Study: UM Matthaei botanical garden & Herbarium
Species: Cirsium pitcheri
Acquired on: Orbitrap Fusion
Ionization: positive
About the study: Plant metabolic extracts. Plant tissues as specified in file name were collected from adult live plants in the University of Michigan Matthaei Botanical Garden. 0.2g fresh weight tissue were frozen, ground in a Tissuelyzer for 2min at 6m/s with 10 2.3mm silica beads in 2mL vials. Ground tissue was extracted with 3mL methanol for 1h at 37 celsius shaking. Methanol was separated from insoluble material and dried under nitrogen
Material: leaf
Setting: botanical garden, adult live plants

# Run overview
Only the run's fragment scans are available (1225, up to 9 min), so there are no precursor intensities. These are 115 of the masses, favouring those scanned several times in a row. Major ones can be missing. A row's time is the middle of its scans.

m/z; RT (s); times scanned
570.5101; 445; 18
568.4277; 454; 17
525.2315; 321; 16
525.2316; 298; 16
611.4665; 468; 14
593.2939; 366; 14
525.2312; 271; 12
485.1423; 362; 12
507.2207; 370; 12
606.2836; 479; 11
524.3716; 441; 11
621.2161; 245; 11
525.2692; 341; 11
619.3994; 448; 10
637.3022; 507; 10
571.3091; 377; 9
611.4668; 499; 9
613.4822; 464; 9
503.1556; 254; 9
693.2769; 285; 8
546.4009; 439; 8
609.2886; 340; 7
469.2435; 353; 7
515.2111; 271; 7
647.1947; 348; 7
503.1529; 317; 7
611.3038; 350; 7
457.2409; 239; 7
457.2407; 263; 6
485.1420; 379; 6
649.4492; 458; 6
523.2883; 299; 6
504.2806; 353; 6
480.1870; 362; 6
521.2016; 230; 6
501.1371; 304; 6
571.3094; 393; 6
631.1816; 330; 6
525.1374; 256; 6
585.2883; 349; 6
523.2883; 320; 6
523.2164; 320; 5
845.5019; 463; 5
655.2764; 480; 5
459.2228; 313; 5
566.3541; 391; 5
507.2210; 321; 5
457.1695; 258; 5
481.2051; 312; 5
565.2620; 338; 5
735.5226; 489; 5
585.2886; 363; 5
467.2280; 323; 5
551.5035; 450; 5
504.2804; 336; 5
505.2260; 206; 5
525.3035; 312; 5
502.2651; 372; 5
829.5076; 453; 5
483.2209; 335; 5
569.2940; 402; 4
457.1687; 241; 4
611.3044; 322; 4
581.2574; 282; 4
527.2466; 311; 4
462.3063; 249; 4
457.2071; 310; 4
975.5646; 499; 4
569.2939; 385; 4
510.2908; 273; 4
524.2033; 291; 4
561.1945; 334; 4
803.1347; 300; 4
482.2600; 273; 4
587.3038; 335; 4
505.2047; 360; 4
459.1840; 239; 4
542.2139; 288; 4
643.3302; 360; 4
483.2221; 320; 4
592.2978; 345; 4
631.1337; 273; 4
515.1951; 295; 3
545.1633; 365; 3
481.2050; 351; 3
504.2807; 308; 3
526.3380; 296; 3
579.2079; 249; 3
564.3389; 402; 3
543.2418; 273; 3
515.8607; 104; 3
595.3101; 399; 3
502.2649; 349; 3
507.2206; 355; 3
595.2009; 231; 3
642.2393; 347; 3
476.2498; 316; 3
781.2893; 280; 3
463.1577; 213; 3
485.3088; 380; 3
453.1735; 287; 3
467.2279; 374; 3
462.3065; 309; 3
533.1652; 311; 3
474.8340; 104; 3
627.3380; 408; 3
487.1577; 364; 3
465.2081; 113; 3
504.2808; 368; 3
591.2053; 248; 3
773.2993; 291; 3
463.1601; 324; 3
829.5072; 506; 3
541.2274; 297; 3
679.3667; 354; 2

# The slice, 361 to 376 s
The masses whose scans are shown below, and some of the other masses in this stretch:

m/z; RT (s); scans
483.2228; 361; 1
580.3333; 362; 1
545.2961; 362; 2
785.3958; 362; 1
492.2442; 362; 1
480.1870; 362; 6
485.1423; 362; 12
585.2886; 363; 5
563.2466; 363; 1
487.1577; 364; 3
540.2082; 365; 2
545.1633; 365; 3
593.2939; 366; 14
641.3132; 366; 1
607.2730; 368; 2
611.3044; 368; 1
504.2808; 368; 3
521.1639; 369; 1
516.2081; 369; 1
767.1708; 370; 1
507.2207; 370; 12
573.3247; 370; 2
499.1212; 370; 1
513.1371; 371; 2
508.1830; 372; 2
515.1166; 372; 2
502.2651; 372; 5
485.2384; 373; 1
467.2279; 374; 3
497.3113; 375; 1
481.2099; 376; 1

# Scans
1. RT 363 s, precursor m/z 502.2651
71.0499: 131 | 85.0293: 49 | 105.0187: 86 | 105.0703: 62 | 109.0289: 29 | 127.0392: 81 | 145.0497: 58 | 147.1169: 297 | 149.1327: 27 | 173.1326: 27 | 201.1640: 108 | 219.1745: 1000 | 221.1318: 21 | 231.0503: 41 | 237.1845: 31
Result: C24H40NO10+; most likely C24H36O10 as [M+NH4]+. No structure assigned. A better scan would help confirm this. Confidence 0.91.
Assigned peaks:
71.0499: C4H7O+
85.0293: C4H5O2+
105.0187: C3H5O4+
105.0703: C8H9+
127.0392: C6H7O3+
145.0497: C6H9O4+
147.1169: C11H15+
201.1640: C15H21+
219.1745: C15H23O+
231.0503: C9H11O7+

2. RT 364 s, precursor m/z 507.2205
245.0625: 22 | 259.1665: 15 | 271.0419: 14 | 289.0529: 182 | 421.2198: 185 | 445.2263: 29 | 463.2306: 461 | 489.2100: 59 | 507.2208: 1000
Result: Comes out with scan 1, and together they fit one molecule, C24H36O10, as [M+NH4]+ there and [M+Na]+ here. That would make the ion C24H36NaO10+.
Assigned peaks:
245.0625: C8H14NaO7+
289.0529: C9H14NaO9+
421.2198: C21H34NaO7+ (C3H2O3 lost)
463.2306: C23H36NaO8+ (CO2 lost)
489.2100: C24H34NaO9+ (H2O lost)
507.2208: C24H36NaO10+ (precursor)

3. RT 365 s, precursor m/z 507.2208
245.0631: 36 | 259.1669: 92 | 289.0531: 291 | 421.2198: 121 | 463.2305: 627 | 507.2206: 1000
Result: Comes out with scan 1, and together they fit one molecule, C24H36O10, as [M+NH4]+ there and [M+Na]+ here. That would make the ion C24H36NaO10+.
Assigned peaks:
245.0631: C8H14NaO7+
259.1669: C15H24NaO2+
289.0531: C9H14NaO9+
421.2198: C21H34NaO7+ (C3H2O3 lost)
463.2305: C23H36NaO8+ (CO2 lost)
507.2206: C24H36NaO10+ (precursor)

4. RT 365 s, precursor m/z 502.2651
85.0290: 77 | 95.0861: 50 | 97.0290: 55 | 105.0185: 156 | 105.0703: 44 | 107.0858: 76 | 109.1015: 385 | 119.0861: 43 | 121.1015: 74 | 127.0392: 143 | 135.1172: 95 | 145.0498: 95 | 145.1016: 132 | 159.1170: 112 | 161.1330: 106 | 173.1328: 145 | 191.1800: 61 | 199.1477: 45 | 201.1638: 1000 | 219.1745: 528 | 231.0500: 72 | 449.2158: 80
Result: C24H40NO10+; most likely C24H36O10 as [M+NH4]+. No structure assigned. Confidence 0.96. Class: Prenol lipids.
Assigned peaks:
85.0290: C4H5O2+
95.0861: C7H11+
97.0290: C5H5O2+
105.0185: C3H5O4+
105.0703: C8H9+
107.0858: C8H11+
109.1015: C8H13+
119.0861: C9H11+
121.1015: C9H13+
127.0392: C6H7O3+
135.1172: C10H15+
145.0498: C6H9O4+
145.1016: C11H13+
159.1170: C12H15+
161.1330: C12H17+
173.1328: C13H17+
191.1800: C14H23+
199.1477: C15H19+
201.1638: C15H21+
219.1745: C15H23O+
231.0500: C9H11O7+
449.2158: C24H33O8+ (2 H2O + NH3 lost)

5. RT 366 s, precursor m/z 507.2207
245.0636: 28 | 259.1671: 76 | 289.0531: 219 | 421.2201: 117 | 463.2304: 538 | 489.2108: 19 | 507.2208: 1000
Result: Appears at about the same time as scan 1, and the two masses fit one molecule, C24H36O10, as [M+NH4]+ there and [M+Na]+ here. So this ion is probably C24H36NaO10+.
Assigned peaks:
245.0636: C8H14NaO7+
259.1671: C15H24NaO2+
289.0531: C9H14NaO9+
421.2201: C21H34NaO7+ (C3H2O3 lost)
463.2304: C23H36NaO8+ (CO2 lost)
507.2208: C24H36NaO10+ (precursor)

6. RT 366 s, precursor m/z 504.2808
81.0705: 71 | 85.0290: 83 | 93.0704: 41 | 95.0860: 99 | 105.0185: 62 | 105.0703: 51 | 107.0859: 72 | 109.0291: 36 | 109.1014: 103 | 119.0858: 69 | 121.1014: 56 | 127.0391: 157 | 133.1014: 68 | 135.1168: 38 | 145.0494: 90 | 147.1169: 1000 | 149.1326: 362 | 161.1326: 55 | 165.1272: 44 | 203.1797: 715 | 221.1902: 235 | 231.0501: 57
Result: C24H42NO10+; most likely C24H38O10 as [M+NH4]+. No structure assigned. Confidence 0.96.
Assigned peaks:
81.0705: C6H9+
85.0290: C4H5O2+
93.0704: C7H9+
95.0860: C7H11+
105.0185: C3H5O4+
105.0703: C8H9+
107.0859: C8H11+
109.1014: C8H13+
119.0858: C9H11+
121.1014: C9H13+
127.0391: C6H7O3+
133.1014: C10H13+
145.0494: C6H9O4+
147.1169: C11H15+
149.1326: C11H17+
161.1326: C12H17+
165.1272: C11H17O+
203.1797: C15H23+
221.1902: C15H25O+
231.0501: C9H11O7+

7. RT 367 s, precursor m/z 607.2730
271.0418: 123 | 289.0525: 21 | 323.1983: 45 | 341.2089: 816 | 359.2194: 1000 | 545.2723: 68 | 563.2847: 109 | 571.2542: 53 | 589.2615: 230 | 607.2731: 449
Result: C29H44NaO12+; most likely C29H44O12 as [M+Na]+. No structure assigned. Confidence 0.96.
Assigned peaks:
271.0418: C9H12NaO8+
323.1983: C20H28NaO2+
341.2089: C20H30NaO3+
359.2194: C20H32NaO4+
545.2723: C28H42NaO9+ (CH2O3 lost)
563.2847: C28H44NaO10+ (CO2 lost)
589.2615: C29H42NaO11+ (H2O lost)
607.2731: C29H44NaO12+ (precursor)

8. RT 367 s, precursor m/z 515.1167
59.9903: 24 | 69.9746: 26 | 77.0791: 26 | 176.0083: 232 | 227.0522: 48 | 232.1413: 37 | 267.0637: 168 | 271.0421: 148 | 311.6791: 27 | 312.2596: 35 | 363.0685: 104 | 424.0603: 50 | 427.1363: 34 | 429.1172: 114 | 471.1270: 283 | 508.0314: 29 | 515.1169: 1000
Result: C23H24NaO12+; most likely C23H24O12 as [M+Na]+. No structure assigned. Confidence 0.97.
Assigned peaks:
176.0083: C7H5NaO4+•
227.0522: C8H12NaO6+
267.0637: C14H12NaO4+
271.0421: C9H12NaO8+
363.0685: C15H16NaO9+
424.0603: C16H17NaO12+•
427.1363: C21H24NaO8+ (C2O4 lost)
429.1172: C20H22NaO9+ (C3H2O3 lost)
471.1270: C22H24NaO10+ (CO2 lost)
515.1169: C23H24NaO12+ (precursor)

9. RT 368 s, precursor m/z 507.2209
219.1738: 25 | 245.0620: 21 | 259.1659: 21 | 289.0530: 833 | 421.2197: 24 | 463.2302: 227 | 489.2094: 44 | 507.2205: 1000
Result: Comes out with scan 1, and together they fit one molecule, C24H36O10, as [M+NH4]+ there and [M+Na]+ here. That would make the ion C24H36NaO10+.
Assigned peaks:
289.0530: C9H14NaO9+
463.2302: C23H36NaO8+ (CO2 lost)
489.2094: C24H34NaO9+ (H2O lost)
507.2205: C24H36NaO10+ (precursor)

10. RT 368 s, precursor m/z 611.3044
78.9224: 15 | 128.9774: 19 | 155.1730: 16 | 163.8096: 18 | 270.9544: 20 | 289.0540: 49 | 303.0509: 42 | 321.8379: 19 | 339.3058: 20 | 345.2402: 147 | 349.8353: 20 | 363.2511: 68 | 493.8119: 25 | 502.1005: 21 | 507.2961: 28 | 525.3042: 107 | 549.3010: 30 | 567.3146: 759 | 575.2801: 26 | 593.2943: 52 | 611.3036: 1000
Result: C29H48NaO12+; most likely C29H48O12 as [M+Na]+. No structure assigned. Confidence 0.91.
Assigned peaks:
289.0540: C9H14NaO9+
303.0509: C15H11O7+
345.2402: C20H34NaO3+
363.2511: C20H36NaO4+
525.3042: C26H46NaO9+ (C3H2O3 lost)
567.3146: C28H48NaO10+ (CO2 lost)
593.2943: C29H46NaO11+ (H2O lost)
611.3036: C29H48NaO12+ (precursor)

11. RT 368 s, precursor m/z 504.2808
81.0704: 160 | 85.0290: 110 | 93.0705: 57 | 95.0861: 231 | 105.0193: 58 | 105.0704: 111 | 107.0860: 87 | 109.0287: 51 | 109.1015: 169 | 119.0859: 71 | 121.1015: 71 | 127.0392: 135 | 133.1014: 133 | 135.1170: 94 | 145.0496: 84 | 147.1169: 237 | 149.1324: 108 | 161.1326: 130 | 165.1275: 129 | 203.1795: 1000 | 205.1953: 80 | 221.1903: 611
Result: C24H42NO10+; most likely C24H38O10 as [M+NH4]+. No structure assigned. Confidence 0.96.
Assigned peaks:
81.0704: C6H9+
85.0290: C4H5O2+
93.0705: C7H9+
95.0861: C7H11+
105.0193: C3H5O4+
105.0704: C8H9+
107.0860: C8H11+
109.0287: C6H5O2+
109.1015: C8H13+
119.0859: C9H11+
121.1015: C9H13+
127.0392: C6H7O3+
133.1014: C10H13+
135.1170: C10H15+
145.0496: C6H9O4+
147.1169: C11H15+
149.1324: C11H17+
161.1326: C12H17+
165.1275: C11H17O+
203.1795: C15H23+
205.1953: C15H25+
221.1903: C15H25O+

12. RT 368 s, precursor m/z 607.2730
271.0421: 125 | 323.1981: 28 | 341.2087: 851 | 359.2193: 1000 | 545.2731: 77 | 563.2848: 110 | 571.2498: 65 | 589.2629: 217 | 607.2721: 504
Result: C29H44NaO12+; most likely C29H44O12 as [M+Na]+. No structure assigned. Confidence 0.96.
Assigned peaks:
271.0421: C9H12NaO8+
341.2087: C20H30NaO3+
359.2193: C20H32NaO4+
545.2731: C28H42NaO9+ (CH2O3 lost)
563.2848: C28H44NaO10+ (CO2 lost)
589.2629: C29H42NaO11+ (H2O lost)
607.2721: C29H44NaO12+ (precursor)

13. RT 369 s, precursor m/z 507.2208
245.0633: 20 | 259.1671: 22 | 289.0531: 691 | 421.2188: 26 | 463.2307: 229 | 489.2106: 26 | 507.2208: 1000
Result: Elutes with scan 1, and the two masses fit one molecule, C24H36O10, as [M+NH4]+ there and [M+Na]+ here. The ion is then C24H36NaO10+.
Assigned peaks:
289.0531: C9H14NaO9+
463.2307: C23H36NaO8+ (CO2 lost)
507.2208: C24H36NaO10+ (precursor)

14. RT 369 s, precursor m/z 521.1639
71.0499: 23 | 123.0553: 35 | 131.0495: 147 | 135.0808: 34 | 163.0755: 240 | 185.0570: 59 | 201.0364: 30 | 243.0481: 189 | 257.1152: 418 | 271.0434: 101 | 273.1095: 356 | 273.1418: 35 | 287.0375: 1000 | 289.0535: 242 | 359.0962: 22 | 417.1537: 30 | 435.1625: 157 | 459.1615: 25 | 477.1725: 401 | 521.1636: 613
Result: C23H30NaO12+; most likely C23H30O12 as [M+Na]+. No structure assigned. Confidence 0.97.
Assigned peaks:
131.0495: C9H7O+
163.0755: C10H11O2+
185.0570: C10H10NaO2+
243.0481: C8H12NaO7+
257.1152: C14H18NaO3+
271.0434: C9H12NaO8+
273.1095: C14H18NaO4+
287.0375: C9H12NaO9+
289.0535: C9H14NaO9+
435.1625: C20H28NaO9+ (C3H2O3 lost)
477.1725: C22H30NaO10+ (CO2 lost)
521.1636: C23H30NaO12+ (precursor)

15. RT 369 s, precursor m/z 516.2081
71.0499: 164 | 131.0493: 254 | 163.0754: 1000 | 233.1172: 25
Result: Comes out with scan 14, and together they fit one molecule, C23H30O12, as [M+Na]+ there and [M+NH4]+ here. The ion is then C23H34NO12+.
Assigned peaks:
71.0499: C4H7O+
131.0493: C9H7O+
163.0754: C10H11O2+

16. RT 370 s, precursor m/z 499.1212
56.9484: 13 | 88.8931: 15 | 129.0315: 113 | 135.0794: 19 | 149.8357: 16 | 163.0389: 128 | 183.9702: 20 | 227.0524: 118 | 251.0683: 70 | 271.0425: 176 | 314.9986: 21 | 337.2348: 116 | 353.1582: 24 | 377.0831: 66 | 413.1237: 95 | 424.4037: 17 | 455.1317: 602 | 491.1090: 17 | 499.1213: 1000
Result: C23H24NaO11+; most likely C23H24O11 as [M+Na]+. No structure assigned. Confidence 0.95.
Assigned peaks:
129.0315: C7H6NaO+
163.0389: C9H7O3+
227.0524: C8H12NaO6+
251.0683: C14H12NaO3+
271.0425: C9H12NaO8+
377.0831: C16H18NaO9+
413.1237: C22H21O8+ (CH3NaO3 lost)
455.1317: C22H24NaO9+ (CO2 lost)
499.1213: C23H24NaO11+ (precursor)
Chance of each structure for C23H24O11 [M+Na]+:
O=C(O)CC(=O)OCC1OC(Oc2ccccc2COC(=O)c2ccccc2)C(O)C(O)C1O (in silico): 0.20
other: 0.80

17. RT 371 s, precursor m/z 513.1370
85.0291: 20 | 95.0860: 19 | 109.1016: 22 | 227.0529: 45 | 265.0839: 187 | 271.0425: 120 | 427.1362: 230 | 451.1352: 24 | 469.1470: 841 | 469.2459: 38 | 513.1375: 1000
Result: C24H26NaO11+; most likely C24H26O11 as [M+Na]+. No structure assigned. Confidence 0.98.
Assigned peaks:
227.0529: C8H12NaO6+
265.0839: C15H14NaO3+
271.0425: C9H12NaO8+
427.1362: C21H24NaO8+ (C3H2O3 lost)
469.1470: C23H26NaO9+ (CO2 lost)
513.1375: C24H26NaO11+ (precursor)

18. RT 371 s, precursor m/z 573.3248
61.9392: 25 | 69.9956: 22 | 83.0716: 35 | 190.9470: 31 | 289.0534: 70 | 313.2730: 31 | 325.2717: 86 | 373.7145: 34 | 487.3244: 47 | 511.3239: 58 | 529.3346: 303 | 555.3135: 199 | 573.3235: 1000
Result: Losses from the precursor: H2O to 555.3135, CO2 to 529.3346, C3H2O3 to 487.3244. Tentative formulas, best first: C27H50NaO11+, score 0.75. If right, neutral C27H50O11, [M+Na]+. If C27H50NaO11+: assigned ions: 555.3135 C27H48NaO10+, 529.3346 C26H50NaO9+, 511.3239 C26H48NaO8+, 487.3244 C24H48NaO8+, 325.2717 C18H38NaO3+, 313.2730 C19H37O3+, 289.0534 C9H14NaO9+.

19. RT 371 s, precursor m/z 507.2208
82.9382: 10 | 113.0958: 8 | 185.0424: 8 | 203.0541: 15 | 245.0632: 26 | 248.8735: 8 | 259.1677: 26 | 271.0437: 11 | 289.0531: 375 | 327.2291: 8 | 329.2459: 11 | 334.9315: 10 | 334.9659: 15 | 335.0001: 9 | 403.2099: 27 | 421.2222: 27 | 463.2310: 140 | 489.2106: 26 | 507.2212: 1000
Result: Comes out with scan 1, and together they fit one molecule, C24H36O10, as [M+NH4]+ there and [M+Na]+ here. The ion is then C24H36NaO10+.
Assigned peaks:
245.0632: C8H14NaO7+
259.1677: C15H24NaO2+
289.0531: C9H14NaO9+
463.2310: C23H36NaO8+ (CO2 lost)
489.2106: C24H34NaO9+ (H2O lost)
507.2212: C24H36NaO10+ (precursor)

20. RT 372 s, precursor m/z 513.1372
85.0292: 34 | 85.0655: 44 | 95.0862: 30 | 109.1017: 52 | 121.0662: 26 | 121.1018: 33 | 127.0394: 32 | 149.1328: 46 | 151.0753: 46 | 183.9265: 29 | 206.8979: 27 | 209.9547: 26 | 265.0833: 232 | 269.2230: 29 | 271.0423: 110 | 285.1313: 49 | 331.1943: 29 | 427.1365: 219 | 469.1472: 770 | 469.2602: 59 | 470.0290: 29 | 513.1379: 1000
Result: C24H26NaO11+; most likely C24H26O11 as [M+Na]+. No structure assigned. Confidence 0.95.
Assigned peaks:
85.0292: C4H5O2+
85.0655: C5H9O+
109.1017: C8H13+
121.1018: C9H13+
127.0394: C6H7O3+
149.1328: C11H17+
151.0753: C9H11O2+
265.0833: C15H14NaO3+
271.0423: C9H12NaO8+
427.1365: C21H24NaO8+ (C3H2O3 lost)
469.1472: C23H26NaO9+ (CO2 lost)
513.1379: C24H26NaO11+ (precursor)

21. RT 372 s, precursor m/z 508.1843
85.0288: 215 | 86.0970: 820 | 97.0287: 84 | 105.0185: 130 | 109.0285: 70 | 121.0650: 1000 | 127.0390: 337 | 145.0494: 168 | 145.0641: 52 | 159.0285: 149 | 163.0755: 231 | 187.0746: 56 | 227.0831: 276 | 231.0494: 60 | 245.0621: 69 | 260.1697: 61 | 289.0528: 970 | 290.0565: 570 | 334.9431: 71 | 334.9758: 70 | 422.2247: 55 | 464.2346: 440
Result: Elutes with scan 17, and together they fit one molecule, C24H26O11, as [M+Na]+ there and [M+NH4]+ here. The ion is then C24H30NO11+.
Assigned peaks:
85.0288: C4H5O2+
97.0287: C5H5O2+
105.0185: C3H5O4+
109.0285: C6H5O2+
121.0650: C8H9O+
127.0390: C6H7O3+
145.0494: C6H9O4+
145.0641: C10H9O+
159.0285: C6H7O5+
163.0755: C10H11O2+
187.0746: C12H11O2+
231.0494: C9H11O7+

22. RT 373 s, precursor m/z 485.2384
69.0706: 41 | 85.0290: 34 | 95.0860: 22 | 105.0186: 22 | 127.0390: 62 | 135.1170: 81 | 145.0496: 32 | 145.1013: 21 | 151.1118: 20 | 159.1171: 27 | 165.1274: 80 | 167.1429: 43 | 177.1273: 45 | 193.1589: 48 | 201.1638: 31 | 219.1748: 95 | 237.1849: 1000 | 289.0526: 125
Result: Elutes with scan 1, and the two masses fit one molecule, C24H36O10, as [M+NH4]+ there and [M+H]+ here. The ion is then C24H37O10+.
Assigned peaks:
69.0706: C5H9+
127.0390: C6H7O3+
135.1170: C10H15+
165.1274: C11H17O+
167.1429: C11H19O+
177.1273: C12H17O+
193.1589: C13H21O+
219.1748: C15H23O+
237.1849: C15H25O2+

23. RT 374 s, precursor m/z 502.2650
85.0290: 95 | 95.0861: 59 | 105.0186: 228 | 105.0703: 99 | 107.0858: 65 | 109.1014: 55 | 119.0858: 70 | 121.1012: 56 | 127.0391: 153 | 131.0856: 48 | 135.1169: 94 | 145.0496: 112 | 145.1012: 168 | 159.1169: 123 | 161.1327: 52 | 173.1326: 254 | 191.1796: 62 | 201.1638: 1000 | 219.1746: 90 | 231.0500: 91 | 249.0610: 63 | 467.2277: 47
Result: C24H40NO10+; most likely C24H36O10 as [M+NH4]+. No structure assigned. Confidence 0.97.
Assigned peaks:
85.0290: C4H5O2+
95.0861: C7H11+
105.0186: C3H5O4+
105.0703: C8H9+
107.0858: C8H11+
109.1014: C8H13+
119.0858: C9H11+
121.1012: C9H13+
127.0391: C6H7O3+
131.0856: C10H11+
135.1169: C10H15+
145.0496: C6H9O4+
145.1012: C11H13+
159.1169: C12H15+
161.1327: C12H17+
173.1326: C13H17+
191.1796: C14H23+
201.1638: C15H21+
219.1746: C15H23O+
231.0500: C9H11O7+
249.0610: C9H13O8+
467.2277: C24H35O9+ (H2O + NH3 lost)

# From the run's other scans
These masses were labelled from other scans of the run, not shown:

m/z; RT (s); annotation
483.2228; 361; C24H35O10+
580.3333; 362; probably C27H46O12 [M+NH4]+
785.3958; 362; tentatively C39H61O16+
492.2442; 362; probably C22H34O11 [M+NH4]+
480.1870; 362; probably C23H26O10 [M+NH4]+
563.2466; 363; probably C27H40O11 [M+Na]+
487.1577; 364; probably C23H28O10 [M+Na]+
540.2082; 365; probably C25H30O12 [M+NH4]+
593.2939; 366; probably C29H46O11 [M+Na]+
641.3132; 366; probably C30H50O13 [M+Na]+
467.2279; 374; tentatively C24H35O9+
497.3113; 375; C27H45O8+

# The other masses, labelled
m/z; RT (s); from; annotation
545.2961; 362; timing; probably [M+H-H2O]+ of the molecule that gives 580.3333 (C27H46O12)
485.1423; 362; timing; probably [M+Na]+ of the molecule that gives 480.1870 (C23H26O10)
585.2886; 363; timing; probably [M+Na]+ of the molecule that gives 580.3333 (C27H46O12)
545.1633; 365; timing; probably [M+Na]+ of the molecule that gives 540.2082 (C25H30O12)
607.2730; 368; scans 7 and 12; probably C29H44O12 [M+Na]+
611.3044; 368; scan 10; probably C29H48O12 [M+Na]+
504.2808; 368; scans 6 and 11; probably C24H38O10 [M+NH4]+
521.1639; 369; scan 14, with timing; probably [M+Na]+ of the molecule that gives 516.2081 (C23H30O12)
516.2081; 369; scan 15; probably C23H30O12 [M+NH4]+
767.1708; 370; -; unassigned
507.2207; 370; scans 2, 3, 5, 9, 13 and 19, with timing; probably [M+Na]+ of the molecule that gives 485.2384 (C24H36O10)
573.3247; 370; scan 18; unassigned
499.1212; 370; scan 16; probably C23H24O11 [M+Na]+
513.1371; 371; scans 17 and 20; probably C24H26O11 [M+Na]+
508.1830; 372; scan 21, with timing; probably [M+NH4]+ of the molecule that gives 513.1371 (C24H26O11)
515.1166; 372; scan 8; probably C23H24O12 [M+Na]+
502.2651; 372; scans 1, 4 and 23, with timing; probably [M+NH4]+ of the molecule that gives 485.2384 (C24H36O10)
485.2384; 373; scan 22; probably C24H36O10 [M+H]+
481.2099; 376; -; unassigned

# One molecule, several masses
- At 362 s, 3 masses probably come from one molecule, C27H46O12: 580.3333 [M+NH4]+, 585.2886 [M+Na]+ and 545.2961 [M+H-H2O]+.
- At 362 s, 2 masses probably come from one molecule, C23H26O10: 480.1870 [M+NH4]+ and 485.1423 [M+Na]+.
- At 365 s, 2 masses probably come from one molecule, C25H30O12: 540.2082 [M+NH4]+ and 545.1633 [M+Na]+.
- At 369 s, 2 masses probably come from one molecule, C23H30O12: 516.2081 [M+NH4]+ and 521.1639 [M+Na]+.
- At 371 s, 2 masses probably come from one molecule, C24H26O11: 513.1371 [M+Na]+ and 508.1830 [M+NH4]+.
- At 373 s, 3 masses probably come from one molecule, C24H36O10: 485.2384 [M+H]+, 507.2207 [M+Na]+ and 502.2651 [M+NH4]+.